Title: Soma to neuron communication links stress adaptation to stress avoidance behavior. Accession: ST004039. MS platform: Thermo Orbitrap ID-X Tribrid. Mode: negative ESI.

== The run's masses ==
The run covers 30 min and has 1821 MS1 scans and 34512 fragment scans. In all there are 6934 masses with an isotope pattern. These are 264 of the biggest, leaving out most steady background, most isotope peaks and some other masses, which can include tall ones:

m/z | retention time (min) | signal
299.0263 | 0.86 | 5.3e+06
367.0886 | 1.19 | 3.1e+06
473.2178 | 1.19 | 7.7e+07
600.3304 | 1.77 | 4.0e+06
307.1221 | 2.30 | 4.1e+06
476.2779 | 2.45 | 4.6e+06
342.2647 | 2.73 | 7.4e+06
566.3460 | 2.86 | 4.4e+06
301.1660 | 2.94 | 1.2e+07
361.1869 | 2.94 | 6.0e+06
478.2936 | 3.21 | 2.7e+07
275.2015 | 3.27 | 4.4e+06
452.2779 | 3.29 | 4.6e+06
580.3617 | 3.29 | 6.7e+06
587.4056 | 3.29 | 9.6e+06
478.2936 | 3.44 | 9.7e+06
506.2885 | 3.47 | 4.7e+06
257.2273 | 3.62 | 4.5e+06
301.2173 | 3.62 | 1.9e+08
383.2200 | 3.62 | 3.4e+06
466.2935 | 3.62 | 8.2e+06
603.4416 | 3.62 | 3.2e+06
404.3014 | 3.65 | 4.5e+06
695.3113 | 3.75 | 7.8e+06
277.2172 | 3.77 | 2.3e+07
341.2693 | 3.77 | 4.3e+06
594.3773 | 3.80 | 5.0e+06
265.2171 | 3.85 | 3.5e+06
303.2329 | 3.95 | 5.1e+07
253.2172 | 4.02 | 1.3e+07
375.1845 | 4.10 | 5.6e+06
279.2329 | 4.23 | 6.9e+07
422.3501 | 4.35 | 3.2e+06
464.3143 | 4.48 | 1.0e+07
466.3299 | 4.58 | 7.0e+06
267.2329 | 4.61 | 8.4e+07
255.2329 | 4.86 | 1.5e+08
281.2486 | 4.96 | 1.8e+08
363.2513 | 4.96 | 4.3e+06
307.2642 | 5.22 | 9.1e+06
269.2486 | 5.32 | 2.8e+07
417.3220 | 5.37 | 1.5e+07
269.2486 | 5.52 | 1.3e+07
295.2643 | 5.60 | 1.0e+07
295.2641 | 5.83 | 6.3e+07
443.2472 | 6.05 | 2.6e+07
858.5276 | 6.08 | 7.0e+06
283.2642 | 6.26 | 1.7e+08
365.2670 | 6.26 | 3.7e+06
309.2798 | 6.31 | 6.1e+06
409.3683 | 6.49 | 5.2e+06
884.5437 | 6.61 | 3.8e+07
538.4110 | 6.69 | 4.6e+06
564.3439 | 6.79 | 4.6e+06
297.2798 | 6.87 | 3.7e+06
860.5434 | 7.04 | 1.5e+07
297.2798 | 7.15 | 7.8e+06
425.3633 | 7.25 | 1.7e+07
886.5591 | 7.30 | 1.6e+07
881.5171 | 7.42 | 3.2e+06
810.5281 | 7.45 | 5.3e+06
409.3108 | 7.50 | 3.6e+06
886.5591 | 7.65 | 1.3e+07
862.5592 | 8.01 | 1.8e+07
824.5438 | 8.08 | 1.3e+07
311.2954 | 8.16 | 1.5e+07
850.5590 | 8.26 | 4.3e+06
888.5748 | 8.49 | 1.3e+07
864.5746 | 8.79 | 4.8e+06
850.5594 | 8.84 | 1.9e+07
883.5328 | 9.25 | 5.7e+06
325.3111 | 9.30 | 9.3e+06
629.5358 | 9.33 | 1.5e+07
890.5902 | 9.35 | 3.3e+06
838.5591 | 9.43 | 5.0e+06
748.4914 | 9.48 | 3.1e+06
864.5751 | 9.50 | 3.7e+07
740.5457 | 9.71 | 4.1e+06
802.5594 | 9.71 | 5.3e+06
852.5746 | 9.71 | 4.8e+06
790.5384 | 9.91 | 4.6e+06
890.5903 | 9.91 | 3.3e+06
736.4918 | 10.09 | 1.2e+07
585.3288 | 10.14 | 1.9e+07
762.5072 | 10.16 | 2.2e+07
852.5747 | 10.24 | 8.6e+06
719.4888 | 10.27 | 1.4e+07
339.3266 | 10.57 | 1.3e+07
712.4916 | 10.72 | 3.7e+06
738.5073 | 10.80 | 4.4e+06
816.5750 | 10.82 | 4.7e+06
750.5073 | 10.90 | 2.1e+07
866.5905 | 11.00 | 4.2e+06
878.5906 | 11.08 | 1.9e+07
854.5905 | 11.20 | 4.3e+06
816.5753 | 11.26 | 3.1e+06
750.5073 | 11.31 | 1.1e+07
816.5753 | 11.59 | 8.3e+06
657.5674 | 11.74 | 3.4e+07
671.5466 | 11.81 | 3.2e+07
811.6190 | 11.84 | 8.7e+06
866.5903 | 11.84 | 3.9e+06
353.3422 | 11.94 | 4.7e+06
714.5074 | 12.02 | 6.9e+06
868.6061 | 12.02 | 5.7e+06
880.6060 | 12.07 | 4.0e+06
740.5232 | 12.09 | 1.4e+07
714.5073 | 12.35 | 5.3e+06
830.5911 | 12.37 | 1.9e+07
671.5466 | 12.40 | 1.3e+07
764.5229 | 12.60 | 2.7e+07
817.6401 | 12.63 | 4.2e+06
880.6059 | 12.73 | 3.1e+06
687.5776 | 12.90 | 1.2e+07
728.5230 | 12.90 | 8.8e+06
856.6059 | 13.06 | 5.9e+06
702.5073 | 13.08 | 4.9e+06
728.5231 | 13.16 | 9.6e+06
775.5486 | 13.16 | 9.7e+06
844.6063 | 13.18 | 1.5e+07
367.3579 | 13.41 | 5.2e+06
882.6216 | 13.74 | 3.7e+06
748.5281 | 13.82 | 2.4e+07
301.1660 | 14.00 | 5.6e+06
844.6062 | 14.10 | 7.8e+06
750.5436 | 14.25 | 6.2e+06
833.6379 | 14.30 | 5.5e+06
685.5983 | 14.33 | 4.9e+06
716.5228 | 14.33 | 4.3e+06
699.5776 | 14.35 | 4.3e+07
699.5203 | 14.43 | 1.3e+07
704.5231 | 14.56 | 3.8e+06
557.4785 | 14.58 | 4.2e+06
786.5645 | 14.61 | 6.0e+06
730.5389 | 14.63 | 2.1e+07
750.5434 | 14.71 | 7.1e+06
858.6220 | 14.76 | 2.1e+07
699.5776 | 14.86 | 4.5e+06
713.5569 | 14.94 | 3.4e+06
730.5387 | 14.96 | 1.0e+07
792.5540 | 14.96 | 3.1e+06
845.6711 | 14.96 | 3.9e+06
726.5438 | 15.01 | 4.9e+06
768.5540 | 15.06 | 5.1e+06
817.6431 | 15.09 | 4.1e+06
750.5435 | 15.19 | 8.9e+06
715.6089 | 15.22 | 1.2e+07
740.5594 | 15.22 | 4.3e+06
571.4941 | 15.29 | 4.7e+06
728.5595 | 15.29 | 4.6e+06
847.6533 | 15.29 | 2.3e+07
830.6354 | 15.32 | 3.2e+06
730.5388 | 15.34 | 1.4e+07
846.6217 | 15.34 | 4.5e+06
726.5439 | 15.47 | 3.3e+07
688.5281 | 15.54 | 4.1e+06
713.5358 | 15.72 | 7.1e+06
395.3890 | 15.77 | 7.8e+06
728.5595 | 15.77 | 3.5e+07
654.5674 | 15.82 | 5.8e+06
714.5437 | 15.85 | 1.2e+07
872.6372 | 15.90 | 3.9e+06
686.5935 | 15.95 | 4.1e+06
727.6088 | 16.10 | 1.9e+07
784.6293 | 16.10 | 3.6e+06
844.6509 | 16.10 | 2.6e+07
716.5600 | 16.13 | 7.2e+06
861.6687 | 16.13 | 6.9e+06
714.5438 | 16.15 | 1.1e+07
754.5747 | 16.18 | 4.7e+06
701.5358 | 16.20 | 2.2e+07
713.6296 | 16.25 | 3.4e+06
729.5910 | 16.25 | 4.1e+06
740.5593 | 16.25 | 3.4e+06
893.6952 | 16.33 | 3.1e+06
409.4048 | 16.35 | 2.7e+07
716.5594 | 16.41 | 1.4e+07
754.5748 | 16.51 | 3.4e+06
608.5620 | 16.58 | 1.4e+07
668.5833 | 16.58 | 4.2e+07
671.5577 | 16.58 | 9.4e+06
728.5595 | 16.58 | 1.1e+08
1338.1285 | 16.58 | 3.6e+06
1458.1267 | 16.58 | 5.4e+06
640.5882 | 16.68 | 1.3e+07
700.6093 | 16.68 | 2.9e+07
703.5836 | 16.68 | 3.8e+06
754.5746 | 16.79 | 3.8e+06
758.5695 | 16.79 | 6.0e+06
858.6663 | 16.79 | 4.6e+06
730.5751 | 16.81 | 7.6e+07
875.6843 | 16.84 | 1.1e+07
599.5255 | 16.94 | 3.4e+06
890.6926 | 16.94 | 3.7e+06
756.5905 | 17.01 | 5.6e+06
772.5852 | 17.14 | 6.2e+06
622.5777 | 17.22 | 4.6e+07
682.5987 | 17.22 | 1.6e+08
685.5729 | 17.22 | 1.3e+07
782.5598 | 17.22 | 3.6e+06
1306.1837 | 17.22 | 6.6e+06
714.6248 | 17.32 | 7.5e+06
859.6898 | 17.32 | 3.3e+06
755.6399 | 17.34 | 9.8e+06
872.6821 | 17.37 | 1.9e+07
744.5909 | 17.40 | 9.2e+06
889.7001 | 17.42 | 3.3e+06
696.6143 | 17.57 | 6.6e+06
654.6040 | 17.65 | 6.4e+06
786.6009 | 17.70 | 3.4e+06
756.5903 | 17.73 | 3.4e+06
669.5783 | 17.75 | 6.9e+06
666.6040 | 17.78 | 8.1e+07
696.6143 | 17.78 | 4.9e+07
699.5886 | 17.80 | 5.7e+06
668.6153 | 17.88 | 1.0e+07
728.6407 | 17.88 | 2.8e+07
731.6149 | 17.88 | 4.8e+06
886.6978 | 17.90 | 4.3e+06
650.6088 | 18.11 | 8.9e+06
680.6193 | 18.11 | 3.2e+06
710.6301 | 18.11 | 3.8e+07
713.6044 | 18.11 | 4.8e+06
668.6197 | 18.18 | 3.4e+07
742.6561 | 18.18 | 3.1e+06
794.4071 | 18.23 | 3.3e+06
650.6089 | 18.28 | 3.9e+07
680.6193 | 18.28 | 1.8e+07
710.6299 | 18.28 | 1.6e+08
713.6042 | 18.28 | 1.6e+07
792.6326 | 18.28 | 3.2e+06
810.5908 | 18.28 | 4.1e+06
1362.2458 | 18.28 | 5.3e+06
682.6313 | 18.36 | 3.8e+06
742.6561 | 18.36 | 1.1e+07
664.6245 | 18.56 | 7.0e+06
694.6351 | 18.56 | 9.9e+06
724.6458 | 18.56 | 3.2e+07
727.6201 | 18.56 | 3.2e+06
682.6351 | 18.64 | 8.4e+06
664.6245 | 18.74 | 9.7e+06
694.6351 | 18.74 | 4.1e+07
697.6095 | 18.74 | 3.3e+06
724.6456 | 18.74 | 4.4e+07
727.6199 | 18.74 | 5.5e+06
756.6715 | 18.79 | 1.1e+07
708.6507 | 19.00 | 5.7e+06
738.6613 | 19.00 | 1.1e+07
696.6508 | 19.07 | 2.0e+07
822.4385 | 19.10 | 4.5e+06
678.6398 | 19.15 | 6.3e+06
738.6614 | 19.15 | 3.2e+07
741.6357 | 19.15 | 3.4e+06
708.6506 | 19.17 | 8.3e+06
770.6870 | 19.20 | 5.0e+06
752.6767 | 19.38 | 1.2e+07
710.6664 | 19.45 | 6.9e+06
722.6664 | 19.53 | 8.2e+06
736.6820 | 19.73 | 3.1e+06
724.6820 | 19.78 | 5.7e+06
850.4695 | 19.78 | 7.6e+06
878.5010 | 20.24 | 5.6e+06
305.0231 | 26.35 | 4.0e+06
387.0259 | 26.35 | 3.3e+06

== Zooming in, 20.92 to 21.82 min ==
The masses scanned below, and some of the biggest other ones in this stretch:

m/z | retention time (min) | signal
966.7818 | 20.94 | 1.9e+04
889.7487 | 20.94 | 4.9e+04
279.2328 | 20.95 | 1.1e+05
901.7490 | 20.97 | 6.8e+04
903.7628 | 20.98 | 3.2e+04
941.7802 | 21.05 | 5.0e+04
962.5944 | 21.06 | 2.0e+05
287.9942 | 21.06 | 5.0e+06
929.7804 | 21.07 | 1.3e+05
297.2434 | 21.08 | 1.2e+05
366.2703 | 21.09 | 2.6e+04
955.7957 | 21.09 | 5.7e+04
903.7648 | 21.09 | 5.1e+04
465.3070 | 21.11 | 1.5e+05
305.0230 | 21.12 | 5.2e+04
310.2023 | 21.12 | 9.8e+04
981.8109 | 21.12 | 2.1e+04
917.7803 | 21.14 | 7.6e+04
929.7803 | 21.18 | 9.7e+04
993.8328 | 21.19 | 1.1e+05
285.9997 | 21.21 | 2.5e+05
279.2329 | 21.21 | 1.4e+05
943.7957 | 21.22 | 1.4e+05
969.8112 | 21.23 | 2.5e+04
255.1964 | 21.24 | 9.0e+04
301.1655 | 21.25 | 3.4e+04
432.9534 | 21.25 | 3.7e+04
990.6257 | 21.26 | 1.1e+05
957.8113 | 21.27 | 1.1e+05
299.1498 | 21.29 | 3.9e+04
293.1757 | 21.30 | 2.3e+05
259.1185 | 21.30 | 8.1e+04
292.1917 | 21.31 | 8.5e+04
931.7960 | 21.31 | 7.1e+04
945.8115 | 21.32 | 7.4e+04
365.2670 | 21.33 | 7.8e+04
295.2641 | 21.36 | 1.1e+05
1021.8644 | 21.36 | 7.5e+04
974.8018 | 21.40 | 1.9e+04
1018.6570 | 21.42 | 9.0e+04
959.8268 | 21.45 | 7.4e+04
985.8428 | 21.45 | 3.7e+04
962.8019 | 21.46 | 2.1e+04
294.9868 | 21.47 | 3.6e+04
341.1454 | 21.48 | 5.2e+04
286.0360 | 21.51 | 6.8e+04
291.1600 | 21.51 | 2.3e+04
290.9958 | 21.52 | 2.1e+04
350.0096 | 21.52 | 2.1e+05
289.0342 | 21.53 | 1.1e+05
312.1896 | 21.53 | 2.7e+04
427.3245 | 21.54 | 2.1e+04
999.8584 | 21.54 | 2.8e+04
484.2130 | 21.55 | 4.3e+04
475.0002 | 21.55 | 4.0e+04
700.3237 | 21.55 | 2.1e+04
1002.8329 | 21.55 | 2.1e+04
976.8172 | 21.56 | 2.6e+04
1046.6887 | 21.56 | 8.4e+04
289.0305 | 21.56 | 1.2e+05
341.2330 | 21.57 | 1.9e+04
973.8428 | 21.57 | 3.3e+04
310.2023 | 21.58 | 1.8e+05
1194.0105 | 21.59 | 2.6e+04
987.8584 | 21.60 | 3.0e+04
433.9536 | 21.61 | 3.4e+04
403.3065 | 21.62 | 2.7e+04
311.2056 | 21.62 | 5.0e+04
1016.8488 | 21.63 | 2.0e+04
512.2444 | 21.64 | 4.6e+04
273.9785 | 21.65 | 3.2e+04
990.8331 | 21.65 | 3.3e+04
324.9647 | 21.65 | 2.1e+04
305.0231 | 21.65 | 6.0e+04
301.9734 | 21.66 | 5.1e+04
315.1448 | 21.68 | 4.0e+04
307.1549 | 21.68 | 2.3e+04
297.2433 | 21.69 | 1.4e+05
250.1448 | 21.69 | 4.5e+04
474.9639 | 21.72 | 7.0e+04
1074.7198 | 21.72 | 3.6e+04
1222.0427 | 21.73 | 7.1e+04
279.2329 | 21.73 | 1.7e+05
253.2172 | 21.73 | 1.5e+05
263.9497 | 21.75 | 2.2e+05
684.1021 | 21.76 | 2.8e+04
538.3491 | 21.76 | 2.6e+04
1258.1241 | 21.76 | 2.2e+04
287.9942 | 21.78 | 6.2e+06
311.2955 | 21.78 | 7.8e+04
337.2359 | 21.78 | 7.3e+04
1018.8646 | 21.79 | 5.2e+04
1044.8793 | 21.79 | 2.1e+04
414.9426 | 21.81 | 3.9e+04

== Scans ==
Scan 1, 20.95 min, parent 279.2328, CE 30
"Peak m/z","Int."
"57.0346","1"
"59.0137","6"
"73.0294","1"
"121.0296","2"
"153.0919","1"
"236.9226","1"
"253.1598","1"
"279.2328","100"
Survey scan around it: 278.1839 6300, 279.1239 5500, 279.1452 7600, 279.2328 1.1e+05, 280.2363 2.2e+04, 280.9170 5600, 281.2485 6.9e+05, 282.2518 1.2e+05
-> Assigned ions: 153.0919 C9H13O2-, 73.0294 C3H5O2-, 59.0137 C2H3O2-, 57.0346 C3H5O-. Likely formula C18H32O2 ([M-H]-, ion C18H31O2-).
Structure candidates for C18H32O2 [M-H]-, most likely first: 4-(4-pentylcyclohexyl)cyclohexane-1-carboxylic acid, CCCCCC1CCC(C2CCC(C(=O)O)CC2)CC1 (0.41); CCCCCCC1OCC2(CO)C(C)C=C(C)C1C2C (0.03); 1-cyclohexyl-4-pentylcyclohexane-1-carboxylic acid, CCCCCC1CCC(C(=O)O)(C2CCCCC2)CC1 (0.03); CCCCCCCC1CCC2CC(C(=O)O)CCC2C1 (0.03); other (0.50)

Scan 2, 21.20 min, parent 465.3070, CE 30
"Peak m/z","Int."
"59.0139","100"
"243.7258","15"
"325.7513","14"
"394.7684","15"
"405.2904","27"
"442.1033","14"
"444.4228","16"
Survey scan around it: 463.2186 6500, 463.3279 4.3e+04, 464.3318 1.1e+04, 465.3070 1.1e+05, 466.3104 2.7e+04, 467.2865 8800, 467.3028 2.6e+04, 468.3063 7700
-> Ranked ion formulas (unconfirmed): C23H45O9- 0.10. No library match.

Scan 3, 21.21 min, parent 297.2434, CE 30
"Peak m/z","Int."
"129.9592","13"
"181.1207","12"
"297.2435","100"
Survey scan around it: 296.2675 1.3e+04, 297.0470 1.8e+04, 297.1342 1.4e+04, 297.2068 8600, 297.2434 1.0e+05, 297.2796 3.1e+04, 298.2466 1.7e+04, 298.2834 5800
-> The ion is C18H33O3-. A better scan would help confirm this.

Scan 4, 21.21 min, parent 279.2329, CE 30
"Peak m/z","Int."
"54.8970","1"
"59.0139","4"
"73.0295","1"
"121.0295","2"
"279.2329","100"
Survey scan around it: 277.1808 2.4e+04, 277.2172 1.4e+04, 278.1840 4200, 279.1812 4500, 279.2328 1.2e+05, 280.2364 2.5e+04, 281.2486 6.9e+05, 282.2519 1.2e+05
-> Assigned ions: 73.0295 C3H5O2-, 59.0139 C2H3O2-. Tentatively the lipid FA 18:2 (C18H32O2, [M-H]-).

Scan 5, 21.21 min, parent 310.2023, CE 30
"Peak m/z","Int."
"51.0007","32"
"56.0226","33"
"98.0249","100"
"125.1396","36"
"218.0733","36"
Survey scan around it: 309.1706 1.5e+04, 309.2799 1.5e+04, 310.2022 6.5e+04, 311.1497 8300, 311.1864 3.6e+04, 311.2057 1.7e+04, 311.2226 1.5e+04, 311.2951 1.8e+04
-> The ion is C17H28NO4-. A better scan would help confirm this. Some main peaks are unassigned, so the spectrum may be mixed.

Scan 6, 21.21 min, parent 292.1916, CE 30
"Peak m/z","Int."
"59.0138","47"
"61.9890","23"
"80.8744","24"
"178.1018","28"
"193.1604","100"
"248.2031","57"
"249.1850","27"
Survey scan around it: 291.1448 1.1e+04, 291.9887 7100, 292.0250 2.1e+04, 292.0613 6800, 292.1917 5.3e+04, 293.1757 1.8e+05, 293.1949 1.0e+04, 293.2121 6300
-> Precursor loses HNCO to 249.1850, CO2 to 248.2031. The ion is C17H26NO3-. A better scan would help confirm this.

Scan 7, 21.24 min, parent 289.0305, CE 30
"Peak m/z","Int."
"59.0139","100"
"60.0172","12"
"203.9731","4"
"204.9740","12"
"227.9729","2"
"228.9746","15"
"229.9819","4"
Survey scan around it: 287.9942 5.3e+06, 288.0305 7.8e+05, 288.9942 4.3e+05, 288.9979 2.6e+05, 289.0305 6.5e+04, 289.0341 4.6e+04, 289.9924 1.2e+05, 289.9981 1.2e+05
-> Formula: undetermined. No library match. The spectrum may be mixed.

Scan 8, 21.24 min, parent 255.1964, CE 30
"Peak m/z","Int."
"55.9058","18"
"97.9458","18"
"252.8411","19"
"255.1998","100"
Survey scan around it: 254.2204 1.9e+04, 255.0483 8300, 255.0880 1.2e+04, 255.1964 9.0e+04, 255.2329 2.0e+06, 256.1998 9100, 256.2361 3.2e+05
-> Tentative composition C15H27O3-. A better scan would help confirm this. The spectrum may be mixed.

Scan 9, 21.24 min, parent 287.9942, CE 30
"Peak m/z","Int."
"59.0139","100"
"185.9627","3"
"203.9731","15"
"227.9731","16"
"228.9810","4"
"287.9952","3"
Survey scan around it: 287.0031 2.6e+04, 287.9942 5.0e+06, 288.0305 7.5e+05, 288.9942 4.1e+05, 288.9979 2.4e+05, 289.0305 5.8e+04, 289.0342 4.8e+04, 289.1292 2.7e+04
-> Precursor loses C2H4O2 to 227.9731. Ranked ion formulas (unconfirmed): C8H8N3O5P2- 0.73; C6H11NO8PS- 0.17. The first would be C8H9N3O5P2 as [M-H]-. If C8H8N3O5P2-: assigned product ions: 227.9731 C6H4N3O3P2-, 59.0139 C2H3O2-. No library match.

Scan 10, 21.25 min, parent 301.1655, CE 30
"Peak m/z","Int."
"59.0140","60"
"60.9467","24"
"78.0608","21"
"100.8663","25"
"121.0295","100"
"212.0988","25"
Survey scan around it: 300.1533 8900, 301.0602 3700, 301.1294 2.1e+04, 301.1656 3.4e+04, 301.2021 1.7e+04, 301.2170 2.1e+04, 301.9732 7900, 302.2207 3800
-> The ion is C15H25O6-. A better scan would help confirm this. The spectrum may be mixed.

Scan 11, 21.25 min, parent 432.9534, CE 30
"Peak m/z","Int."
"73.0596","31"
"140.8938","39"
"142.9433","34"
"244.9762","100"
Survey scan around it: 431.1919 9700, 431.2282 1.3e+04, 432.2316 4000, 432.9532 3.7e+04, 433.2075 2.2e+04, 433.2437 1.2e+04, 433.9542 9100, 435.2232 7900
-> Likely inorganic or metal-containing ion. The spectrum may be mixed.

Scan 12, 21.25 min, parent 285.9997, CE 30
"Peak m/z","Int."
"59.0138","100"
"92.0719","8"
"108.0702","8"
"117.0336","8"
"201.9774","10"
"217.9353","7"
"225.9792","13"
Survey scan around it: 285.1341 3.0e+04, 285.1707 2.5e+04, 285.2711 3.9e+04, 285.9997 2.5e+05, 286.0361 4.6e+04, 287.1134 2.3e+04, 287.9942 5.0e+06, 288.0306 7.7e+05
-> Precursor loses C2H4O2 to 225.9792. Ranked ion formulas (unconfirmed): C6H10ClN3O6P- 0.19; C7H10Cl2N3O5- 0.10. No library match.

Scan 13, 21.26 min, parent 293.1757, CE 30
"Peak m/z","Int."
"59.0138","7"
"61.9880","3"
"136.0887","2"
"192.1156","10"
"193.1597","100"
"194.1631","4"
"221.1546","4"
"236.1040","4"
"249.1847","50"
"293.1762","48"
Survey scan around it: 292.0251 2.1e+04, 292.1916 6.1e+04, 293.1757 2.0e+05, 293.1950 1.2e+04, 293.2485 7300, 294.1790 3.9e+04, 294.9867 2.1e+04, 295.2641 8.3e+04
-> Assigned ions: 193.1597 C13H21O-, 59.0138 C2H3O2-. Likely formula C17H26O4 ([M-H]-, ion C17H25O4-).

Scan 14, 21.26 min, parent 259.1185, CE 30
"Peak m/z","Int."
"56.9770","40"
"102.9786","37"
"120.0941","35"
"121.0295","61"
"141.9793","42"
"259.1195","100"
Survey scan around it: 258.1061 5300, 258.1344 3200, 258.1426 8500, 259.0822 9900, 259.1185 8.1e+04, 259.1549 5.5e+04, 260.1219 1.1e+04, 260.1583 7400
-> The ion is C12H19O6-. A better scan would help confirm this.

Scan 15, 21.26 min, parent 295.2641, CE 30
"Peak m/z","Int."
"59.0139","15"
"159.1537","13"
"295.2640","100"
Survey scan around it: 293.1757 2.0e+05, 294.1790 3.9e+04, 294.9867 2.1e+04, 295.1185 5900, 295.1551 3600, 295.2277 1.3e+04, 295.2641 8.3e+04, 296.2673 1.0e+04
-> Tentative composition C19H35O2-. A better scan would help confirm this.

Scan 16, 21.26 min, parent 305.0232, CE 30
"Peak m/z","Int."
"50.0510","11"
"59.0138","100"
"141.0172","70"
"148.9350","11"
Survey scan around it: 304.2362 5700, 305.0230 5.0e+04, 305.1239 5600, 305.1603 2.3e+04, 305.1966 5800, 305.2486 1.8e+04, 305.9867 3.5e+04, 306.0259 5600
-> Probably not a sample metabolite as such: salt cluster ion, C8H12O8Na3-. A better scan would help confirm this. The spectrum may be mixed.

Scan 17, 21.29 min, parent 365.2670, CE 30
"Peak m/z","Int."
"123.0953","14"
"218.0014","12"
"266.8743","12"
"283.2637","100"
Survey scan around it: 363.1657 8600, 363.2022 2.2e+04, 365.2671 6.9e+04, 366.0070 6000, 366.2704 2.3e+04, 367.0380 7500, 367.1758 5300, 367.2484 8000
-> Tentative composition C20H38NaO4-. This ion alone may not settle the call.

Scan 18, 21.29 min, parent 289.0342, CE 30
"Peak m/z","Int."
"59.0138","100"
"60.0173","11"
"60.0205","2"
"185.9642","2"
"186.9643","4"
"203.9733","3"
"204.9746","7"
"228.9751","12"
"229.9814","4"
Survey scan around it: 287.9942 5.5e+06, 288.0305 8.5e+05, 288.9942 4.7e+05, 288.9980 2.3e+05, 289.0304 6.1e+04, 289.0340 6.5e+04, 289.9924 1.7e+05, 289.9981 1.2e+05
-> Ranked ion formulas (unconfirmed): C9H10ClN4O5- 0.37. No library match. The spectrum may be mixed.

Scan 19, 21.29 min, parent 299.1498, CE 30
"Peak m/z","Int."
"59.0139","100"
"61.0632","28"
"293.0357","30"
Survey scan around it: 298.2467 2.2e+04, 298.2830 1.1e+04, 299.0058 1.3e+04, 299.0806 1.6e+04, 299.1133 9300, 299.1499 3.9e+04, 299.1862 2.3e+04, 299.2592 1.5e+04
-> Tentative composition C15H23O6-. The spectrum may be mixed.

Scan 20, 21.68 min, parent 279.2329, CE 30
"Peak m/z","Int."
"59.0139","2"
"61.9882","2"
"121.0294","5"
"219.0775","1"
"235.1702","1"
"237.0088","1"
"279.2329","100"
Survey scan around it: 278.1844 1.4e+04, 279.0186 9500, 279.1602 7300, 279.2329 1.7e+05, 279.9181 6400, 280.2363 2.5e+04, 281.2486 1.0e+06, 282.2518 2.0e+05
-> Assigned product ions: 235.1702 C15H23O2-, 59.0139 C2H3O2-. The ion is C18H31O2-.

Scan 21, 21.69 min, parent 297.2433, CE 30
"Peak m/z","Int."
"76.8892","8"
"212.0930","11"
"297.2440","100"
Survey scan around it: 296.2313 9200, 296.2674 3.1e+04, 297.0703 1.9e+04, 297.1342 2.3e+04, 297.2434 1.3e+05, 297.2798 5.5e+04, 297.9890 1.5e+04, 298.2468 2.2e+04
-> Tentative composition C18H33O3-. A better scan would help confirm this. The spectrum may be mixed.

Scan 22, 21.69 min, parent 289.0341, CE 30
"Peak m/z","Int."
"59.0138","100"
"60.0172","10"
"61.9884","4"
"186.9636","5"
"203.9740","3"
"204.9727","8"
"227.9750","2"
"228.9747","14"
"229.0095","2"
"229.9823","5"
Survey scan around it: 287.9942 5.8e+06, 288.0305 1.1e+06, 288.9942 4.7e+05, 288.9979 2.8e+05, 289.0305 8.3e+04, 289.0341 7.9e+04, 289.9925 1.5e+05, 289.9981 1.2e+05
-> Ranked ion formulas (unconfirmed): C8H10N4O6P- 0.21. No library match. The spectrum may be mixed.

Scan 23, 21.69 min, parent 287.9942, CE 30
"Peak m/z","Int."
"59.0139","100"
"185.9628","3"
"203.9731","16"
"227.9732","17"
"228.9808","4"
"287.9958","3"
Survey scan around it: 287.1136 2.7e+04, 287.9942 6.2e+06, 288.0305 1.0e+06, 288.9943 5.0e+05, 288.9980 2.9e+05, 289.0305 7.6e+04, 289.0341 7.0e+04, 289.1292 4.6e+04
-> Precursor loses C2H4O2 to 227.9732. Ranked ion formulas (unconfirmed): C8H8N3O5P2- 0.68. The first would be C8H9N3O5P2 as [M-H]-. If C8H8N3O5P2-: fragment formulas: 227.9732 C6H4N3O3P2-, 203.9731 C4H4N3O3P2-, 59.0139 C2H3O2-. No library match.

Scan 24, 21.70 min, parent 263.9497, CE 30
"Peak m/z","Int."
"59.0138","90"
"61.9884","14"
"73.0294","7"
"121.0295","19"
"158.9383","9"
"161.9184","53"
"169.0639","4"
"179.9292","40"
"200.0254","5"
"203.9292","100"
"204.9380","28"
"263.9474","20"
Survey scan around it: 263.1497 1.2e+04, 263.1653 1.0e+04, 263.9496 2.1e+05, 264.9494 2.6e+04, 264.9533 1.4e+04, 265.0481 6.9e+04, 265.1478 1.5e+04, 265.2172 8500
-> Likely inorganic or metal-containing ion. A better scan would help confirm this.

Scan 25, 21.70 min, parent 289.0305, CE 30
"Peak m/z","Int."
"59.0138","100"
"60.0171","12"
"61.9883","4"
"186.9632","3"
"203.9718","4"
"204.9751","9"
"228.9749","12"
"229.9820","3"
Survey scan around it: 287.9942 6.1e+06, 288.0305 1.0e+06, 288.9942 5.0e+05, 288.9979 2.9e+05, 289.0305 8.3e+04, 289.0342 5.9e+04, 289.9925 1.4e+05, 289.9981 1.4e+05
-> Ranked ion formulas (unconfirmed): C9H9N2O9- 0.16. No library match. The spectrum may be mixed.

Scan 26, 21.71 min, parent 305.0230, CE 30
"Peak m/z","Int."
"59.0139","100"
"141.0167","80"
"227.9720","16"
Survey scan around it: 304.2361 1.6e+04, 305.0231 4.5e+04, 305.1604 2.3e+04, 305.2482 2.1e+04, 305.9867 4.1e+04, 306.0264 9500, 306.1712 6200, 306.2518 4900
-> Probably not a sample metabolite as such: salt cluster ion, C8H12O8Na3-. The spectrum may be mixed.

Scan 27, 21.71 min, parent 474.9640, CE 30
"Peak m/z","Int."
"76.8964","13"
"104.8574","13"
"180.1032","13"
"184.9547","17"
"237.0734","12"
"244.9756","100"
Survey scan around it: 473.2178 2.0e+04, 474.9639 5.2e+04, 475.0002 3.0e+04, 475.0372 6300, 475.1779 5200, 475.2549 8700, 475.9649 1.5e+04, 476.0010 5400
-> Likely inorganic or metal-containing ion.

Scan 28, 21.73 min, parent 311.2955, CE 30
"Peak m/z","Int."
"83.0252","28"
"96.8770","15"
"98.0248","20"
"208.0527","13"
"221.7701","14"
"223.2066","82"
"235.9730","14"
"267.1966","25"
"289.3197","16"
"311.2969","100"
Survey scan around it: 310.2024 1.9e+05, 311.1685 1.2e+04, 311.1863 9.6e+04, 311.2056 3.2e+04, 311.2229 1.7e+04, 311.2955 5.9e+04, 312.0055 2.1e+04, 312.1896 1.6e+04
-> Likely formula C20H40O2 ([M-H]-, ion C20H39O2-). The spectrum may be mixed.

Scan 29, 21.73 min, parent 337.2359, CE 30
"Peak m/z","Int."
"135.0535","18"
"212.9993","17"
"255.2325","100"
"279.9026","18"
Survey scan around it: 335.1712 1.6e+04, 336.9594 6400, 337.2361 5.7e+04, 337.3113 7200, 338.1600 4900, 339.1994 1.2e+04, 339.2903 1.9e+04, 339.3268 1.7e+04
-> Tentative composition C18H34NaO4-. This ion alone may not settle the call.

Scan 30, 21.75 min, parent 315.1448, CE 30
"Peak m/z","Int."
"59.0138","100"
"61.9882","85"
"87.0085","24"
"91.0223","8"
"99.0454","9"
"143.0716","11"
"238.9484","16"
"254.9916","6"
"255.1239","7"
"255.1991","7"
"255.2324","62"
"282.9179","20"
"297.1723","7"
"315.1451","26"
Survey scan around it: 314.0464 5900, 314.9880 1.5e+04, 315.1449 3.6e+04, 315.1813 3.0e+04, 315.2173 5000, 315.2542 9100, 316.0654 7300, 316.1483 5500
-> Assigned product ions: 143.0716 C7H11O3-, 87.0085 C3H3O3-, 59.0138 C2H3O2-. Tentative composition C15H23O7-. The spectrum may be mixed.

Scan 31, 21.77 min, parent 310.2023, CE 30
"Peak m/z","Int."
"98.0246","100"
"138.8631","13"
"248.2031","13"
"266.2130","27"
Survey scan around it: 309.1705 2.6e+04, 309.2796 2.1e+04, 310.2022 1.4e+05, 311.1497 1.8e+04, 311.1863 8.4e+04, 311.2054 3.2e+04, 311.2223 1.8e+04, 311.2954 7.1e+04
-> Precursor loses CO2 to 266.2130. Assigned ions: 266.2130 C16H28NO2-, 98.0246 C4H4NO2-. Tentative composition C17H28NO4-.

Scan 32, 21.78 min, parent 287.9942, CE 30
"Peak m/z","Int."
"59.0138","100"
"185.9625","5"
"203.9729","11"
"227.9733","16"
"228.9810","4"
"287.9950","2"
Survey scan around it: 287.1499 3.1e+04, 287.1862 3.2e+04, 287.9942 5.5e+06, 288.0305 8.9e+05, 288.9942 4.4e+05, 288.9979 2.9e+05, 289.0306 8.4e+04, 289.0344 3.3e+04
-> Precursor loses C2H4O2 to 227.9733. Ranked ion formulas (unconfirmed): C8H8N3O5P2- 0.68; C6H11NO8PS- 0.15. The first would be C8H9N3O5P2 as [M-H]-. If C8H8N3O5P2-: assigned ions: 227.9733 C6H4N3O3P2-, 203.9729 C4H4N3O3P2-, 59.0138 C2H3O2-. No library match.

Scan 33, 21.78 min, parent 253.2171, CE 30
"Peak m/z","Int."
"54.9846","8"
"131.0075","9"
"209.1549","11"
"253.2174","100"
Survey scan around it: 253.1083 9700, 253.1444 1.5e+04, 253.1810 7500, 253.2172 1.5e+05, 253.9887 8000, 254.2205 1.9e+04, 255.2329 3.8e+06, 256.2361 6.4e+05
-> Tentative composition C16H29O2-.

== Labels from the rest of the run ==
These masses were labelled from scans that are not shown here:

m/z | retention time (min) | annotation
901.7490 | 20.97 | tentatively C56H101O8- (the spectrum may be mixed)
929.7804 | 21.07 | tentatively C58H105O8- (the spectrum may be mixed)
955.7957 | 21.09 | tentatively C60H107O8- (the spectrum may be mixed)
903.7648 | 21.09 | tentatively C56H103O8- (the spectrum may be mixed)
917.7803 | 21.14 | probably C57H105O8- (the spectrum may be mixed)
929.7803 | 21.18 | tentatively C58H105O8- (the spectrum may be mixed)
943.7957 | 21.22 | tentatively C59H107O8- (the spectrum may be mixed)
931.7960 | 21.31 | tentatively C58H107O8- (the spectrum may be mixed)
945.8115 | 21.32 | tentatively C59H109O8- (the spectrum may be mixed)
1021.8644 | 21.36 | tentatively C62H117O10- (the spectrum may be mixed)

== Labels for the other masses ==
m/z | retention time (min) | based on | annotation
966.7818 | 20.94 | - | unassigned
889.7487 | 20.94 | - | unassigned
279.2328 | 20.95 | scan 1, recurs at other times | probably C18H32O2 [M-H]- (perhaps background, or a peak's tail)
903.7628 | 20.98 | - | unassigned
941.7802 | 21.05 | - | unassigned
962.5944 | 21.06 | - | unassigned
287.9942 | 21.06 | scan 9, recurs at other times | unassigned (perhaps background, or a peak's tail)
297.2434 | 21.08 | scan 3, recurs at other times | probably C18H33O3- (perhaps background, or a peak's tail)
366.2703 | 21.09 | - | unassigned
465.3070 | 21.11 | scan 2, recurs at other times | unassigned (perhaps background, or a peak's tail)
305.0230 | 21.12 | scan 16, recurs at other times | probably a salt cluster ion (perhaps background, or a peak's tail)
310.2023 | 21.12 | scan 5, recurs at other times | probably C17H28NO4- (the spectrum may be mixed) (perhaps background, or a peak's tail)
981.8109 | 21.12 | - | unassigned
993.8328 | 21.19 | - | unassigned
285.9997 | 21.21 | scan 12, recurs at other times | unassigned (perhaps background, or a peak's tail)
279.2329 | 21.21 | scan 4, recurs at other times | tentatively FA 18:2, C18H32O2 [M-H]- (perhaps background, or a peak's tail)
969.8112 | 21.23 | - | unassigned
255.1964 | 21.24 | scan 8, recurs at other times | tentatively C15H27O3- (the spectrum may be mixed) (perhaps background, or a peak's tail)
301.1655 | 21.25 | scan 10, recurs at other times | probably C15H25O6- (the spectrum may be mixed) (perhaps background, or a peak's tail)
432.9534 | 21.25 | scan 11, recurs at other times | probably an inorganic or metal-containing ion (perhaps background, or a peak's tail)
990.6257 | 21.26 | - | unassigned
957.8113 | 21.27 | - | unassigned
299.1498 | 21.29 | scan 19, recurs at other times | tentatively C15H23O6- (the spectrum may be mixed) (perhaps background, or a peak's tail)
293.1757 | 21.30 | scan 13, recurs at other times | probably C17H26O4 [M-H]- (perhaps background, or a peak's tail)
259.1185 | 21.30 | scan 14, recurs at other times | probably C12H19O6- (perhaps background, or a peak's tail)
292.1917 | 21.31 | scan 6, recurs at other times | probably C17H26NO3- (perhaps background, or a peak's tail)
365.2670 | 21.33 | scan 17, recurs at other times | tentatively C20H38NaO4- (perhaps background, or a peak's tail)
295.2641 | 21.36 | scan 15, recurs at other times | tentatively C19H35O2- (perhaps background, or a peak's tail)
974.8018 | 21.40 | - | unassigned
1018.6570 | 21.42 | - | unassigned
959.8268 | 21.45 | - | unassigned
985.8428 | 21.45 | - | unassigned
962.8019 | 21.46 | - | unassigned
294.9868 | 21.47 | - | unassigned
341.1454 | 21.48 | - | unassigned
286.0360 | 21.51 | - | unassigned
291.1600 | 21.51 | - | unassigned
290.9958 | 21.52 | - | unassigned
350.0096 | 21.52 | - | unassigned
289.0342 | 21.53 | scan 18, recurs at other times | unassigned (perhaps background, or a peak's tail)
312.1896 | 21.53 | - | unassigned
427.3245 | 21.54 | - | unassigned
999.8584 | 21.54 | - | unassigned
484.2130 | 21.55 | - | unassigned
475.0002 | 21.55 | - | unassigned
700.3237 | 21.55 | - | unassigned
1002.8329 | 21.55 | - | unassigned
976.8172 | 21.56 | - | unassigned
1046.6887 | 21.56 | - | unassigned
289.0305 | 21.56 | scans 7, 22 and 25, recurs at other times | unassigned (perhaps background, or a peak's tail)
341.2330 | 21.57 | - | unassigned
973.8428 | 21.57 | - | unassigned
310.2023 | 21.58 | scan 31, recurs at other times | tentatively C17H28NO4- (perhaps background, or a peak's tail)
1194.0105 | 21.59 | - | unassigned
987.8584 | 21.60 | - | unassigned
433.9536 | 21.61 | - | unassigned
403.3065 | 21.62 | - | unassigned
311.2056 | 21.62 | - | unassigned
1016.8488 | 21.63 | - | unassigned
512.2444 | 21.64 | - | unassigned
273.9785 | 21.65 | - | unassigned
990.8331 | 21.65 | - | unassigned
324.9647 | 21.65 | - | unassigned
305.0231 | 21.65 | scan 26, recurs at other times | probably a salt cluster ion (perhaps background, or a peak's tail)
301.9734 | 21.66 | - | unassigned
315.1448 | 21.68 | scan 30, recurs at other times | tentatively C15H23O7- (the spectrum may be mixed) (perhaps background, or a peak's tail)
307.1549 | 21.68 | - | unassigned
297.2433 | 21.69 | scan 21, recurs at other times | tentatively C18H33O3- (the spectrum may be mixed) (perhaps background, or a peak's tail)
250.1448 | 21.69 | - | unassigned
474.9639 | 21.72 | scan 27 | probably an inorganic or metal-containing ion
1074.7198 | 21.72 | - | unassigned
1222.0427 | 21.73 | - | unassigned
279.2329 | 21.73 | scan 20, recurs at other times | probably C18H31O2- (perhaps background, or a peak's tail)
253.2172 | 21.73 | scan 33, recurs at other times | tentatively C16H29O2- (perhaps background, or a peak's tail)
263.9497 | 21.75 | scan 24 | probably an inorganic or metal-containing ion
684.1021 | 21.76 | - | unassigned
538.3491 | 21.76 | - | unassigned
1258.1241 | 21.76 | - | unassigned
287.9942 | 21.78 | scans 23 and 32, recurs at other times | unassigned (perhaps background, or a peak's tail)
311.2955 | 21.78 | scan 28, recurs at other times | probably C20H40O2 [M-H]- (the spectrum may be mixed) (perhaps background, or a peak's tail)
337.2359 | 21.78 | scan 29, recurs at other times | tentatively C18H34NaO4- (perhaps background, or a peak's tail)
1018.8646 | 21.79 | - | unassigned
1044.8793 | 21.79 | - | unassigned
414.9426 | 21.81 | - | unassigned